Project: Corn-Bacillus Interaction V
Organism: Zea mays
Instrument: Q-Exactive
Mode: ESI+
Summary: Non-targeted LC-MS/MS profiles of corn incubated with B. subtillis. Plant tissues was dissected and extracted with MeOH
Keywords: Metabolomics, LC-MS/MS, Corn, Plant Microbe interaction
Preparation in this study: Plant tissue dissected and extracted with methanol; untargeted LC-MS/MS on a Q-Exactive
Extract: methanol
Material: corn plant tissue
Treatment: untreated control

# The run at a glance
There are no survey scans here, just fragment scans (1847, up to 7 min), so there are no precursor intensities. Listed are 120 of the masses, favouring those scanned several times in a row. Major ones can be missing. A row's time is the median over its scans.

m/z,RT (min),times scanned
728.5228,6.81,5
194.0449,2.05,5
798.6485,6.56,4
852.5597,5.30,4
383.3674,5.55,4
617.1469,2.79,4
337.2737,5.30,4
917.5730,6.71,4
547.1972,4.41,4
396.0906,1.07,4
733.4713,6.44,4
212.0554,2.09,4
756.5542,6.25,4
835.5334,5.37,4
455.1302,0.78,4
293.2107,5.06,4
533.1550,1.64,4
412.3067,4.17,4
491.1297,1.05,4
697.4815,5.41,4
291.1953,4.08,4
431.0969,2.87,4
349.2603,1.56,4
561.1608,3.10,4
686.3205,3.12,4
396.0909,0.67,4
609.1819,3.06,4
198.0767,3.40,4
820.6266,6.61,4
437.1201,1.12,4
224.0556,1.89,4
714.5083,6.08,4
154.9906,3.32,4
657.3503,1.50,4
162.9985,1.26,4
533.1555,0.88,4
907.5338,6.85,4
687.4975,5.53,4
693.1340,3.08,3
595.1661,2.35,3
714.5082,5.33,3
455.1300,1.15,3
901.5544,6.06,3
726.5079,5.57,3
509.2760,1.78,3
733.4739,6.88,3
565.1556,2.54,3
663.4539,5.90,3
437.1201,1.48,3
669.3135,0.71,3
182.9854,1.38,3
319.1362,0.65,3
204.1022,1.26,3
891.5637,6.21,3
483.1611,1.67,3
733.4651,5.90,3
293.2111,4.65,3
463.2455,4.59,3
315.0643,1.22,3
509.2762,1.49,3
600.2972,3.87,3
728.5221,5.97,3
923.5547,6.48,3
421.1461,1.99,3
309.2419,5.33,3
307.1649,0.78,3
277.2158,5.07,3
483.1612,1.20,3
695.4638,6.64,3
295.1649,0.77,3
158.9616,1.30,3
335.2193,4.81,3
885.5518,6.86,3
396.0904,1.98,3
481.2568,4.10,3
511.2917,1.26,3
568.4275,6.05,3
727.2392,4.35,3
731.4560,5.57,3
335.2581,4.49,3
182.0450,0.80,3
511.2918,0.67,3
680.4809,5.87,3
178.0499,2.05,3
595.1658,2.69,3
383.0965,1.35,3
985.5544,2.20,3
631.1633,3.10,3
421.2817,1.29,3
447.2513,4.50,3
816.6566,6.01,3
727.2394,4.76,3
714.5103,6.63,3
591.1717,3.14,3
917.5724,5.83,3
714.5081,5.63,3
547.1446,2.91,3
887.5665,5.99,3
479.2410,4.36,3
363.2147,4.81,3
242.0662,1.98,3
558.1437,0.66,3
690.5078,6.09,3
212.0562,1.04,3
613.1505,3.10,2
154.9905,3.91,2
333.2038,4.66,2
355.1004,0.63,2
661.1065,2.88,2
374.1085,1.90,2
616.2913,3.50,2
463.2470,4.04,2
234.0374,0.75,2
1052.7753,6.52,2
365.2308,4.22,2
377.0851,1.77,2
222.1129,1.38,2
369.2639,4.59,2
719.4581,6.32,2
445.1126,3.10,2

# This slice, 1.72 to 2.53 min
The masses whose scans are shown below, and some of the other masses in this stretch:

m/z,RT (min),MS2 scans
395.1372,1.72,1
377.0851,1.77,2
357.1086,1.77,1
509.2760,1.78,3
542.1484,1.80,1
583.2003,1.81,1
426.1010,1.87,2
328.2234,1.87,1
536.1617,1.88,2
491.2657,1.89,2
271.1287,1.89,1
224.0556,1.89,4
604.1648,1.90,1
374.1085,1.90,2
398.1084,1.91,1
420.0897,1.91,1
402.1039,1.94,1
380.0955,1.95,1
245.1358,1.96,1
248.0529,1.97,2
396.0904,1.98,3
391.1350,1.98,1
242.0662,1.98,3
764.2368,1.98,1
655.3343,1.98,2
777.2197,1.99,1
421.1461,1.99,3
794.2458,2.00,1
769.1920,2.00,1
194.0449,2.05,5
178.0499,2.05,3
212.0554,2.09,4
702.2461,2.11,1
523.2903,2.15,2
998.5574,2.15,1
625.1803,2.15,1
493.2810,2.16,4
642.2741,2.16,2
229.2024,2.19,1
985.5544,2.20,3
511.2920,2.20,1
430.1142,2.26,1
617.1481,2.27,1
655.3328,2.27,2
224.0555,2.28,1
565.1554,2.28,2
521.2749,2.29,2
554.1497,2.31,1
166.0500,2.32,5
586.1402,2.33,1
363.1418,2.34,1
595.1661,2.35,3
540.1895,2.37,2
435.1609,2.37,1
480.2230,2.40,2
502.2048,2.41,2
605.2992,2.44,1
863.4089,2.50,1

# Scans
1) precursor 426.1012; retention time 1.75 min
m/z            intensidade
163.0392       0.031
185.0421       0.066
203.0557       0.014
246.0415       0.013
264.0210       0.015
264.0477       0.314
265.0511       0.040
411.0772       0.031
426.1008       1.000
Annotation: Likely formula C16H21NO11 ([M+Na]+, ion C16H21NNaO11+).
Possible structures for C16H21NO11 [M+Na]+ (probability):
  COc1ccc2c(c1OC)OC(OC1OC(CO)C(O)C(O)C1O)C(=O)N2O (13%)
  not listed (87%)
Peak assignments:
  163.0392 C9H7O3+
  185.0421 C6H10NaO5+
  203.0557 C8H11O6+
  264.0477 C10H11NNaO6+
  426.1008 C16H21NNaO11+ (precursor)

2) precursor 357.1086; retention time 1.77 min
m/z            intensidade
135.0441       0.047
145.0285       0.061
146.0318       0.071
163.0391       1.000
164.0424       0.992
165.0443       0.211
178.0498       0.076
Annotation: Formula only (level 4): C18H16N2O6, [M+H]+.
Peak assignments:
  135.0441 C8H7O2+
  145.0285 C9H5O2+
  163.0391 C9H7O3+
  178.0498 C9H8NO3+

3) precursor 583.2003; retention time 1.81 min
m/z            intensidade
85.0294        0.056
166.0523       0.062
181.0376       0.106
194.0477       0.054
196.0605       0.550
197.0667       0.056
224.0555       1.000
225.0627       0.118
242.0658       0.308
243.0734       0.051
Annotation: Likely formula C22H31NO16 ([M+NH4]+, ion C22H35N2O16+).
Peak assignments:
  85.0294 C4H5O2+
  181.0376 C8H7NO4+•
  196.0605 C9H10NO4+
  224.0555 C10H10NO5+
  225.0627 C10H11NO5+•
  242.0658 C10H12NO6+

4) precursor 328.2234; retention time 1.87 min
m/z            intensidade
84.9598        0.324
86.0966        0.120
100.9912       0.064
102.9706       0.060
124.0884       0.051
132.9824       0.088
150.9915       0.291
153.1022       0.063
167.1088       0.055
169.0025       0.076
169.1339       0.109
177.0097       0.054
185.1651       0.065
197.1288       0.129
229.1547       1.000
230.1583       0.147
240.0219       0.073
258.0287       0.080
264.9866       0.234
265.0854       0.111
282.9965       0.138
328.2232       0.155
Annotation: Likely formula C16H29N3O4 ([M+H]+, ion C16H30N3O4+).
Possible structures for C16H29N3O4 [M+H]+ (probability):
  Diprotin B, CC(C)CC(NC(=O)C1CCCN1C(=O)C(N)C(C)C)C(=O)O (12%)
  CCC(C)C(NC(=O)C1CCCN1C(=O)C(N)C(C)C)C(=O)O (9%)
  not listed (79%)
Peak assignments:
  86.0966 C5H12N+
  153.1022 C8H13N2O+
  169.1339 C9H17N2O+
  185.1651 C10H21N2O+
  197.1288 C10H17N2O2+
  229.1547 C11H21N2O3+ (loss of C5H9NO)
  328.2232 C16H30N3O4+ (precursor)

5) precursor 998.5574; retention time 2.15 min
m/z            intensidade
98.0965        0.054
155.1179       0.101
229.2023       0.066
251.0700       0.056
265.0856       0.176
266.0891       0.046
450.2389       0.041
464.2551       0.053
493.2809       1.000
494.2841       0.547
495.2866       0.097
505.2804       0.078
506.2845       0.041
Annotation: By mass alone: 155.1179 C8H15N2O+, 98.0965 C6H12N+.

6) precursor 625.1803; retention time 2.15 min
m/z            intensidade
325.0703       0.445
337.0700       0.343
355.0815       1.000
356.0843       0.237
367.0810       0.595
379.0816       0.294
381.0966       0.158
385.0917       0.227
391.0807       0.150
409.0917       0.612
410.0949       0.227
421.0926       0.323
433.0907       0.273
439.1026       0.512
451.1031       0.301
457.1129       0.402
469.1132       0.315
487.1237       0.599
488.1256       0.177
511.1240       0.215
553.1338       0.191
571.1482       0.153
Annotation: The ion is C28H33O16+.
Peak assignments:
  325.0703 C18H13O6+
  337.0700 C19H13O6+
  355.0815 C19H15O7+
  367.0810 C20H15O7+
  381.0966 C21H17O7+
  385.0917 C20H17O8+
  457.1129 C23H21O10+
  487.1237 C24H23O11+
  511.1240 C26H23O11+
  553.1338 C28H25O12+

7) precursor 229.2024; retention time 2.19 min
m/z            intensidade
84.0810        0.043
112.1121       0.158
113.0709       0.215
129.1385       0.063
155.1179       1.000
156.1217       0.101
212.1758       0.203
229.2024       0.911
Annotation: The ion is C11H25N4O+.
Peak assignments:
  84.0810 C5H10N+
  112.1121 C7H14N+
  113.0709 C5H9N2O+
  129.1385 C7H17N2+
  155.1179 C8H15N2O+ (loss of C3H10N2)
  212.1758 C11H22N3O+ (loss of NH3)
  229.2024 C11H25N4O+ (precursor)

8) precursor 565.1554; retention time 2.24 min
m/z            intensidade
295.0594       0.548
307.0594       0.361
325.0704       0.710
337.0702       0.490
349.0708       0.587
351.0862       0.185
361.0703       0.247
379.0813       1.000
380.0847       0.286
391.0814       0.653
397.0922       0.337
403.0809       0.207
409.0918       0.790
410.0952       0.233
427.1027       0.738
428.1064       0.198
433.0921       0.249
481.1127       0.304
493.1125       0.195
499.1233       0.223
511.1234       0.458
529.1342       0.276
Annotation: The ion is C26H29O14+.
Peak assignments:
  295.0594 C17H11O5+
  307.0594 C18H11O5+
  325.0704 C18H13O6+
  337.0702 C19H13O6+
  351.0862 C20H15O6+
  397.0922 C21H17O8+
  403.0809 C23H15O7+
  427.1027 C22H19O9+
  433.0921 C24H17O8+
  481.1127 C25H21O10+
  493.1125 C26H21O10+
  499.1233 C25H23O11+
  511.1234 C26H23O11+ (loss of 3 H2O)
  529.1342 C26H25O12+ (loss of 2 H2O)

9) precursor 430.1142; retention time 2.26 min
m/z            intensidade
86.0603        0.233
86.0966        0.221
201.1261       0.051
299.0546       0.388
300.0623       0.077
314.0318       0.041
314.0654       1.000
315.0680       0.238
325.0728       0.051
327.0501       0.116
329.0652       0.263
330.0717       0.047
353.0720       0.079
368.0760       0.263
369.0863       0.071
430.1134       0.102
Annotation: By mass alone: 86.0966 C5H12N+, 86.0603 C4H8NO+.

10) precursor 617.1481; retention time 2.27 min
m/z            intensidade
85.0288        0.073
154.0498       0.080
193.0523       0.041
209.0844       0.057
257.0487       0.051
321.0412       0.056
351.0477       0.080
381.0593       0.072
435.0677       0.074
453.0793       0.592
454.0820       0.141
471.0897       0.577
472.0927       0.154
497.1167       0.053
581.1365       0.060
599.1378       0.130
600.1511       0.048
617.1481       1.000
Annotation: [M+Na]+ of C27H30O15; probably 2''-O-rhamnosylisoorietin, CC1OC(OC2C(c3c(O)cc4oc(-c5ccc(O)c(O)c5)cc(=O)c4c3O)OC(CO)C(O)C2O)C(O)C(O)C1O or a near isomer.
Peak assignments:
  85.0288 C4H5O2+
  351.0477 C17H12NaO7+
  435.0677 C21H16NaO9+
  453.0793 C21H18NaO10+
  471.0897 C21H20NaO11+
  599.1378 C27H28NaO14+ (loss of H2O)
  617.1481 C27H30NaO15+ (precursor)

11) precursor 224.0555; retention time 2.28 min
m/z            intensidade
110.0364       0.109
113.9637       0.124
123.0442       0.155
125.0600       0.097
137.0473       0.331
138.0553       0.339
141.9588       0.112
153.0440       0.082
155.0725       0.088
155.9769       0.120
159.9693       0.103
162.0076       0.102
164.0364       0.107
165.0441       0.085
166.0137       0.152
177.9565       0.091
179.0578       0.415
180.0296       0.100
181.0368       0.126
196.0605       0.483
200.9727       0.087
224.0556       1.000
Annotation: Tentative composition C10H10NO5+.
Peak assignments:
  110.0364 C6H6O2+•
  123.0442 C7H7O2+
  125.0600 C7H9O2+ (loss of C3HNO3)
  137.0473 C7H7NO2+•
  138.0553 C7H8NO2+ (loss of C3H2O3)
  166.0137 C7H4NO4+ (loss of C3H6O)
  179.0578 C9H9NO3+•
  180.0296 C8H6NO4+ (loss of C2H4O)
  181.0368 C8H7NO4+•
  196.0605 C9H10NO4+ (loss of CO)
  224.0556 C10H10NO5+ (precursor)

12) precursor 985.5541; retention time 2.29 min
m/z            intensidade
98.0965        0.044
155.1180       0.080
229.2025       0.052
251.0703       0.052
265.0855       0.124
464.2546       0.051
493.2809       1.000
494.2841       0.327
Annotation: Tentative composition C56H73N8O8+.
Peak assignments:
  98.0965 C6H12N+
  155.1180 C8H15N2O+
  229.2025 C11H25N4O+
  251.0703 C16H11O3+

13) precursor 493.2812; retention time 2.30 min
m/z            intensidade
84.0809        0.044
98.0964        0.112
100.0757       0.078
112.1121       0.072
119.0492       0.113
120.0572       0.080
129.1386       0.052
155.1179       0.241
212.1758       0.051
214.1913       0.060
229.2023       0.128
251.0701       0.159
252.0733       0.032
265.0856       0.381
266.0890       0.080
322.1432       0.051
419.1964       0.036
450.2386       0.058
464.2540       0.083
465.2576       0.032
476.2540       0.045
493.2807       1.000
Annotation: Tentatively O=C1C2c3cc(ccc3OC2c2ccc(O)cc2)C2CC(O)=NCCCN1CCCCNCCCN2 or a related isomer (C28H36N4O4, [M+H]+).
Possible structures for C28H36N4O4 [M+H]+ (probability):
  O=C1C2c3cc(ccc3OC2c2ccc(O)cc2)C2CC(O)=NCCCN1CCCCNCCCN2 (35%)
  O=C1CC2NCCCNCCCCN(CCCN1)C(=O)C=Cc1ccc(O)c(c1)Oc1ccc2cc1 (12%)
  O=C1CC2NCCCNCCCCN(CCCN1)C(=O)C1c3c(cccc32)OC1c1ccc(O)cc1 (11%)
  O=C1CC2NCCCCNCCCN(CCCN1)C(=O)C1c3cc2ccc3OC1c1ccc(O)cc1 (6%)
  not listed (36%)
Peak assignments:
  84.0809 C5H10N+
  98.0964 C6H12N+
  100.0757 C5H10NO+
  112.1121 C7H14N+
  119.0492 C8H7O+
  120.0572 C8H8O+•
  129.1386 C7H17N2+
  155.1179 C8H15N2O+
  212.1758 C11H22N3O+
  214.1913 C11H24N3O+
  229.2023 C11H25N4O+
  251.0701 C16H11O3+
  265.0856 C17H13O3+
  322.1432 C20H20NO3+
  419.1964 C25H27N2O4+ (loss of C3H10N2)
  450.2386 C26H32N3O4+ (loss of C2H5N)
  464.2540 C27H34N3O4+ (loss of CH3N)
  476.2540 C28H34N3O4+ (loss of NH3)
  493.2807 C28H37N4O4+ (precursor)

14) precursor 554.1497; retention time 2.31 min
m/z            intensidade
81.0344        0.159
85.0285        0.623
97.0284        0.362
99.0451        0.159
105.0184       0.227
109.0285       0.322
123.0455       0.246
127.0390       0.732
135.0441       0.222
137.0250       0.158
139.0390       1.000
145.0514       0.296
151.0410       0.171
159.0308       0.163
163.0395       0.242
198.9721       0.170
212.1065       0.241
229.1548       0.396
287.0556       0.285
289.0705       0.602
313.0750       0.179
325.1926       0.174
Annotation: The ion is C24H28NO14+.
Peak assignments:
  81.0344 C5H5O+
  85.0285 C4H5O2+
  97.0284 C5H5O2+
  105.0184 C3H5O4+
  109.0285 C6H5O2+
  127.0390 C6H7O3+
  135.0441 C8H7O2+
  139.0390 C7H7O3+
  159.0308 C9H5NO2+•
  163.0395 C9H7O3+
  212.1065 C14H14NO+
  287.0556 C15H11O6+
  289.0705 C15H13O6+

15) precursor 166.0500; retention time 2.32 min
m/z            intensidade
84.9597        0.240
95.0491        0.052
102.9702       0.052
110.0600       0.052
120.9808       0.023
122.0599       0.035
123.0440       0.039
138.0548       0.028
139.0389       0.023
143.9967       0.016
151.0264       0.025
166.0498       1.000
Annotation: The ion is C8H8NO3+. May be an in-source fragment.

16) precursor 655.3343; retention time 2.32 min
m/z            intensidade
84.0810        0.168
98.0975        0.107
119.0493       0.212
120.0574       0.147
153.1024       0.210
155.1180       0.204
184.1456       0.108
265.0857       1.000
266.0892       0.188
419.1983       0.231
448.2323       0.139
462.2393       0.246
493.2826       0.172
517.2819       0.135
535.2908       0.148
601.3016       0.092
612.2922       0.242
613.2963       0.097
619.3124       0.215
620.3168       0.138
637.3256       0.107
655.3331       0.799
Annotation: Tentative composition C34H47N4O9+.
Peak assignments:
  84.0810 C5H10N+
  119.0493 C8H7O+
  120.0574 C8H8O+•
  153.1024 C8H13N2O+
  155.1180 C8H15N2O+
  265.0857 C17H13O3+
  419.1983 C25H27N2O4+
  448.2323 C24H34NO7+
  462.2393 C27H32N3O4+
  601.3016 C34H41N4O6+ (loss of 3 H2O)
  612.2922 C32H42N3O9+ (loss of C2H5N)
  619.3124 C34H43N4O7+ (loss of 2 H2O)
  637.3256 C34H45N4O8+ (loss of H2O)
  655.3331 C34H47N4O9+ (precursor)

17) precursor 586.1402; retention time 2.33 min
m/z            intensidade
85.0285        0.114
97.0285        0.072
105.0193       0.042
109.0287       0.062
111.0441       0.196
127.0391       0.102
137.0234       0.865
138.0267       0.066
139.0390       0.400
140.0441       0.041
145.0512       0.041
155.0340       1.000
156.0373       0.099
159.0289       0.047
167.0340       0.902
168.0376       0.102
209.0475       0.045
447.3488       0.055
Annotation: Likely formula C24H24O16 ([M+NH4]+, ion C24H28NO16+).
Peak assignments:
  85.0285 C4H5O2+
  97.0285 C5H5O2+
  109.0287 C6H5O2+
  111.0441 C6H7O2+
  127.0391 C6H7O3+
  137.0234 C7H5O3+
  139.0390 C7H7O3+
  155.0340 C7H7O4+
  159.0289 C6H7O5+
  167.0340 C8H7O4+

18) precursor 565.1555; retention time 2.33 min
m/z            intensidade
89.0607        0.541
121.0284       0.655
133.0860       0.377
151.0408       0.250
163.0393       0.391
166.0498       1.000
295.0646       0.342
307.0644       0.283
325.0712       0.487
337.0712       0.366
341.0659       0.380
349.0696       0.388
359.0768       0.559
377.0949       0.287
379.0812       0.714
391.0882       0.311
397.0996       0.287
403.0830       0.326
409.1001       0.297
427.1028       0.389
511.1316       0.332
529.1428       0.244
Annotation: The ion is C26H29O14+. Likely class: Flavonoids. A better scan would help confirm this.
Peak assignments:
  89.0607 C4H9O2+
  121.0284 C7H5O2+
  133.0860 C6H13O3+
  163.0393 C9H7O3+
  325.0712 C18H13O6+
  337.0712 C19H13O6+
  341.0659 C18H13O7+
  359.0768 C18H15O8+
  391.0882 C15H19O12+
  397.0996 C14H21O13+
  403.0830 C23H15O7+
  427.1028 C22H19O9+

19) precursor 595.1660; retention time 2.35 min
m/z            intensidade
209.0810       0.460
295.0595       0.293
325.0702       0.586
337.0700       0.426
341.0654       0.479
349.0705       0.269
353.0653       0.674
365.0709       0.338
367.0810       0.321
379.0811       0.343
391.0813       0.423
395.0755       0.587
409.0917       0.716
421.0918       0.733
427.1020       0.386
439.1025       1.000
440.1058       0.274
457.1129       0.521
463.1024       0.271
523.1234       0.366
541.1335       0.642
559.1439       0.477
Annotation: Comes out with scan 10, and the two masses fit one molecule, C27H30O15, as [M+Na]+ there and [M+H]+ here. So this ion is probably C27H31O15+.
Peak assignments:
  209.0810 C11H13O4+
  295.0595 C17H11O5+
  325.0702 C18H13O6+
  337.0700 C19H13O6+
  341.0654 C18H13O7+
  353.0653 C19H13O7+
  365.0709 C13H17O12+
  367.0810 C20H15O7+
  427.1020 C22H19O9+
  457.1129 C23H21O10+
  463.1024 C25H19O9+
  523.1234 C27H23O11+
  541.1335 C27H25O12+ (loss of 3 H2O)
  559.1439 C27H27O13+ (loss of 2 H2O)

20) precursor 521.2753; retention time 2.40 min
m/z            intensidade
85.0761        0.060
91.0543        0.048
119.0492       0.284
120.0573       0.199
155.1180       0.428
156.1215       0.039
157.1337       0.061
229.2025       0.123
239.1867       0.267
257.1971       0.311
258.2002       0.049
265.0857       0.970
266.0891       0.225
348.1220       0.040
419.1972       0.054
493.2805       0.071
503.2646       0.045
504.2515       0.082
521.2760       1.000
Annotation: Tentative composition C29H37N4O5+.
Peak assignments:
  85.0761 C4H9N2+
  91.0543 C7H7+
  119.0492 C8H7O+
  120.0573 C8H8O+•
  155.1180 C8H15N2O+
  157.1337 C8H17N2O+
  229.2025 C11H25N4O+
  239.1867 C12H23N4O+
  257.1971 C12H25N4O2+
  265.0857 C17H13O3+
  419.1972 C25H27N2O4+
  493.2805 C28H37N4O4+ (loss of CO)
  503.2646 C29H35N4O4+ (loss of H2O)
  504.2515 C29H34N3O5+ (loss of NH3)
  521.2760 C29H37N4O5+ (precursor)

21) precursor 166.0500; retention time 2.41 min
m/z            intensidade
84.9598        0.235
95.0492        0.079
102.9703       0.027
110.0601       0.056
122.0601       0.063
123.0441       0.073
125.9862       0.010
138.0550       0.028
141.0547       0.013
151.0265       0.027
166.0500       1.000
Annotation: The ion is C8H8NO3+. May be an in-source fragment.
Peak assignments:
  95.0492 C6H7O+ (loss of C2HNO2)
  110.0601 C6H8NO+ (loss of C2O2)
  122.0601 C7H8NO+ (loss of CO2)
  123.0441 C7H7O2+ (loss of HNCO)
  138.0550 C7H8NO2+ (loss of CO)
  151.0265 C7H5NO3+•
  166.0500 C8H8NO3+ (precursor)

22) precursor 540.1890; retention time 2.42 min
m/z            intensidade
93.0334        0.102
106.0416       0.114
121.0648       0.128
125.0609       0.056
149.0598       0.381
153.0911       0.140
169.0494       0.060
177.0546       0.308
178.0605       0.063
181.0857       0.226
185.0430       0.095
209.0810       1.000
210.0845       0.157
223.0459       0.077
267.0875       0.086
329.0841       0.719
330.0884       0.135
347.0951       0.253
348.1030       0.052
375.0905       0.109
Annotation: By mass alone: 121.0648 C8H9O+, 93.0334 C6H5O+.

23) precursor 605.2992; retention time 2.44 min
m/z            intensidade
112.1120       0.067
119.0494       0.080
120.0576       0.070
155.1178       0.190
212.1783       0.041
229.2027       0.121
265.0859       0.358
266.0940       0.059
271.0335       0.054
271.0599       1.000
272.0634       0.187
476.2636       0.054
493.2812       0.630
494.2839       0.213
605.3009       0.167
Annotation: By mass alone: 155.1178 C8H15N2O+, 112.1120 C7H14N+.

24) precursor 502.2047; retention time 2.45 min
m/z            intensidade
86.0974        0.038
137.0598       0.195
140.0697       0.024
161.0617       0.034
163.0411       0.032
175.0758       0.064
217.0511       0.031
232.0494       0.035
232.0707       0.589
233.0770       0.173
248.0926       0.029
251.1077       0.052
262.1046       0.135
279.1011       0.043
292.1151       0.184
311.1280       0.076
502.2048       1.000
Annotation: Likely formula C24H33NO9 ([M+Na]+, ion C24H33NNaO9+).
Possible structures for C24H33NO9 [M+Na]+ (probability):
  COc1cc(C(NCCO)C(CO)Oc2c(OC)cc(C=CCO)cc2OC)cc(OC)c1O (in silico) (20%)
  not listed (80%)
Peak assignments:
  86.0974 C5H12N+
  137.0598 C8H9O2+
  175.0758 C11H11O2+
  232.0707 C11H13NaO4+•
  248.0926 C13H14NO4+
  251.1077 C17H15O2+
  262.1046 C12H17NNaO4+
  292.1151 C13H19NNaO5+
  311.1280 C19H19O4+
  502.2048 C24H33NNaO9+ (precursor)

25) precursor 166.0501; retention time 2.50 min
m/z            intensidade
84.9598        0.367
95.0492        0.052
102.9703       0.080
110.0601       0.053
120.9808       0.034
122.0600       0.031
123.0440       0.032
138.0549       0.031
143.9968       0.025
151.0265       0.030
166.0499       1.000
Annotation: Reads as calcium adduct ion (CaC2H12N3O3+).

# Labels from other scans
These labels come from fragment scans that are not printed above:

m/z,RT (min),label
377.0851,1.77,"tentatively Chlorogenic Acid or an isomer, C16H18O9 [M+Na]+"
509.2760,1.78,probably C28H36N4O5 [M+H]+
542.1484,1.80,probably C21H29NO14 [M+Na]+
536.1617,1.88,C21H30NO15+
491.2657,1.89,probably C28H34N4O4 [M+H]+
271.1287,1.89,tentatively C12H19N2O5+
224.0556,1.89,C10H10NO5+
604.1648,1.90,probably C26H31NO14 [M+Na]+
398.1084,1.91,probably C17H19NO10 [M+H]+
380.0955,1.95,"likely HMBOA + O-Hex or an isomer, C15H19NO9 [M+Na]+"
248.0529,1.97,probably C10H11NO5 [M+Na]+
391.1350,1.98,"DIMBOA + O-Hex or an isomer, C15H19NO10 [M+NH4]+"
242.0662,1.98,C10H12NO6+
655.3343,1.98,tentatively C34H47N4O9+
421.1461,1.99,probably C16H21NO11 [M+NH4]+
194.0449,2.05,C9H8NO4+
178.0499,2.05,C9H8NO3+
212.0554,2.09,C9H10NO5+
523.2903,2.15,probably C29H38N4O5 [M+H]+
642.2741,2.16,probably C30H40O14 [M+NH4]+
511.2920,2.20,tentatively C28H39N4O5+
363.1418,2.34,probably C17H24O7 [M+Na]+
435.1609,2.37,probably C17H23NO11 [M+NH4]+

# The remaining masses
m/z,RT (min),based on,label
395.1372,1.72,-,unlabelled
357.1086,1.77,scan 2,probably C18H16N2O6 [M+H]+
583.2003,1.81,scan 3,probably C22H31NO16 [M+NH4]+
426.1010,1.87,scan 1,probably C16H21NO11 [M+Na]+
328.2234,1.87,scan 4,probably C16H29N3O4 [M+H]+
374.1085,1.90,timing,probably [M+H]+ of the molecule that gives 391.1350 (DIMBOA + O-Hex or an isomer)
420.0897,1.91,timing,probably [M+Na]+ of the molecule that gives 398.1084 (C17H19NO10)
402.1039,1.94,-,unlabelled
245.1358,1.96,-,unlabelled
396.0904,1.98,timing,probably [M+Na]+ of the molecule that gives 391.1350 (DIMBOA + O-Hex or an isomer)
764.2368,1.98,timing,probably [2M+NH4]+ of the molecule that gives 391.1350 (DIMBOA + O-Hex or an isomer)
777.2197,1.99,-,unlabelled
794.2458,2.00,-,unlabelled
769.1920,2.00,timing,probably [2M+Na]+ of the molecule that gives 391.1350 (DIMBOA + O-Hex or an isomer)
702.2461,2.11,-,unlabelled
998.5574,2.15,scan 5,unlabelled
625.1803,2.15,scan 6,C28H33O16+
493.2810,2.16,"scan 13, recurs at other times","tentatively O=C1C2c3cc(ccc3OC2c2ccc(O)cc2)C2CC(O)=NCCCN1CCCCNCCCN2 or an isomer, C28H36N4O4 [M+H]+ (perhaps background, or a peak's tail)"
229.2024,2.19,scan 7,C11H25N4O+
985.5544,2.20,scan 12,tentatively C56H73N8O8+
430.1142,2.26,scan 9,unlabelled
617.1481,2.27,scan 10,"likely 2''-O-rhamnosylisoorietin or an isomer, C27H30O15 [M+Na]+"
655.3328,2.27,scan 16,tentatively C34H47N4O9+
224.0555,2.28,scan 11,tentatively C10H10NO5+
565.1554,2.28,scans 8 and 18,C26H29O14+
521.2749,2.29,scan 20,tentatively C29H37N4O5+
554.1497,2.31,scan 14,C24H28NO14+
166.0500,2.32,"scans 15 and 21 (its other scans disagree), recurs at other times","probably C8H8NO3+ (perhaps background, or a peak's tail)"
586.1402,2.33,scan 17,probably C24H24O16 [M+NH4]+
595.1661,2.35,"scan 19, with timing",probably [M+H]+ of the molecule that gives 617.1481 (likely 2''-O-rhamnosylisoorietin or an isomer)
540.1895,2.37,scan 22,unlabelled
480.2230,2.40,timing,probably [M+H]+ of the molecule that gives 502.2048 (C24H33NO9)
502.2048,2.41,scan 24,probably C24H33NO9 [M+Na]+
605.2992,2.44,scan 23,unlabelled
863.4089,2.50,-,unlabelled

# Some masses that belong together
- At 1.91 min, 2 masses probably come from one molecule, C17H19NO10: 398.1084 [M+H]+ and 420.0897 [M+Na]+.
- At 1.98 min, 5 masses probably come from one molecule, DIMBOA + O-Hex or an isomer (C15H19NO10): 391.1350 [M+NH4]+, 374.1085 [M+H]+, 396.0904 [M+Na]+, 769.1920 [2M+Na]+ and 764.2368 [2M+NH4]+.
- At 2.27 min, 2 masses probably come from one molecule, likely 2''-O-rhamnosylisoorietin or an isomer (C27H30O15): 617.1481 [M+Na]+ and 595.1661 [M+H]+.
- At 2.41 min, 2 masses probably come from one molecule, C24H33NO9: 502.2048 [M+Na]+ and 480.2230 [M+H]+.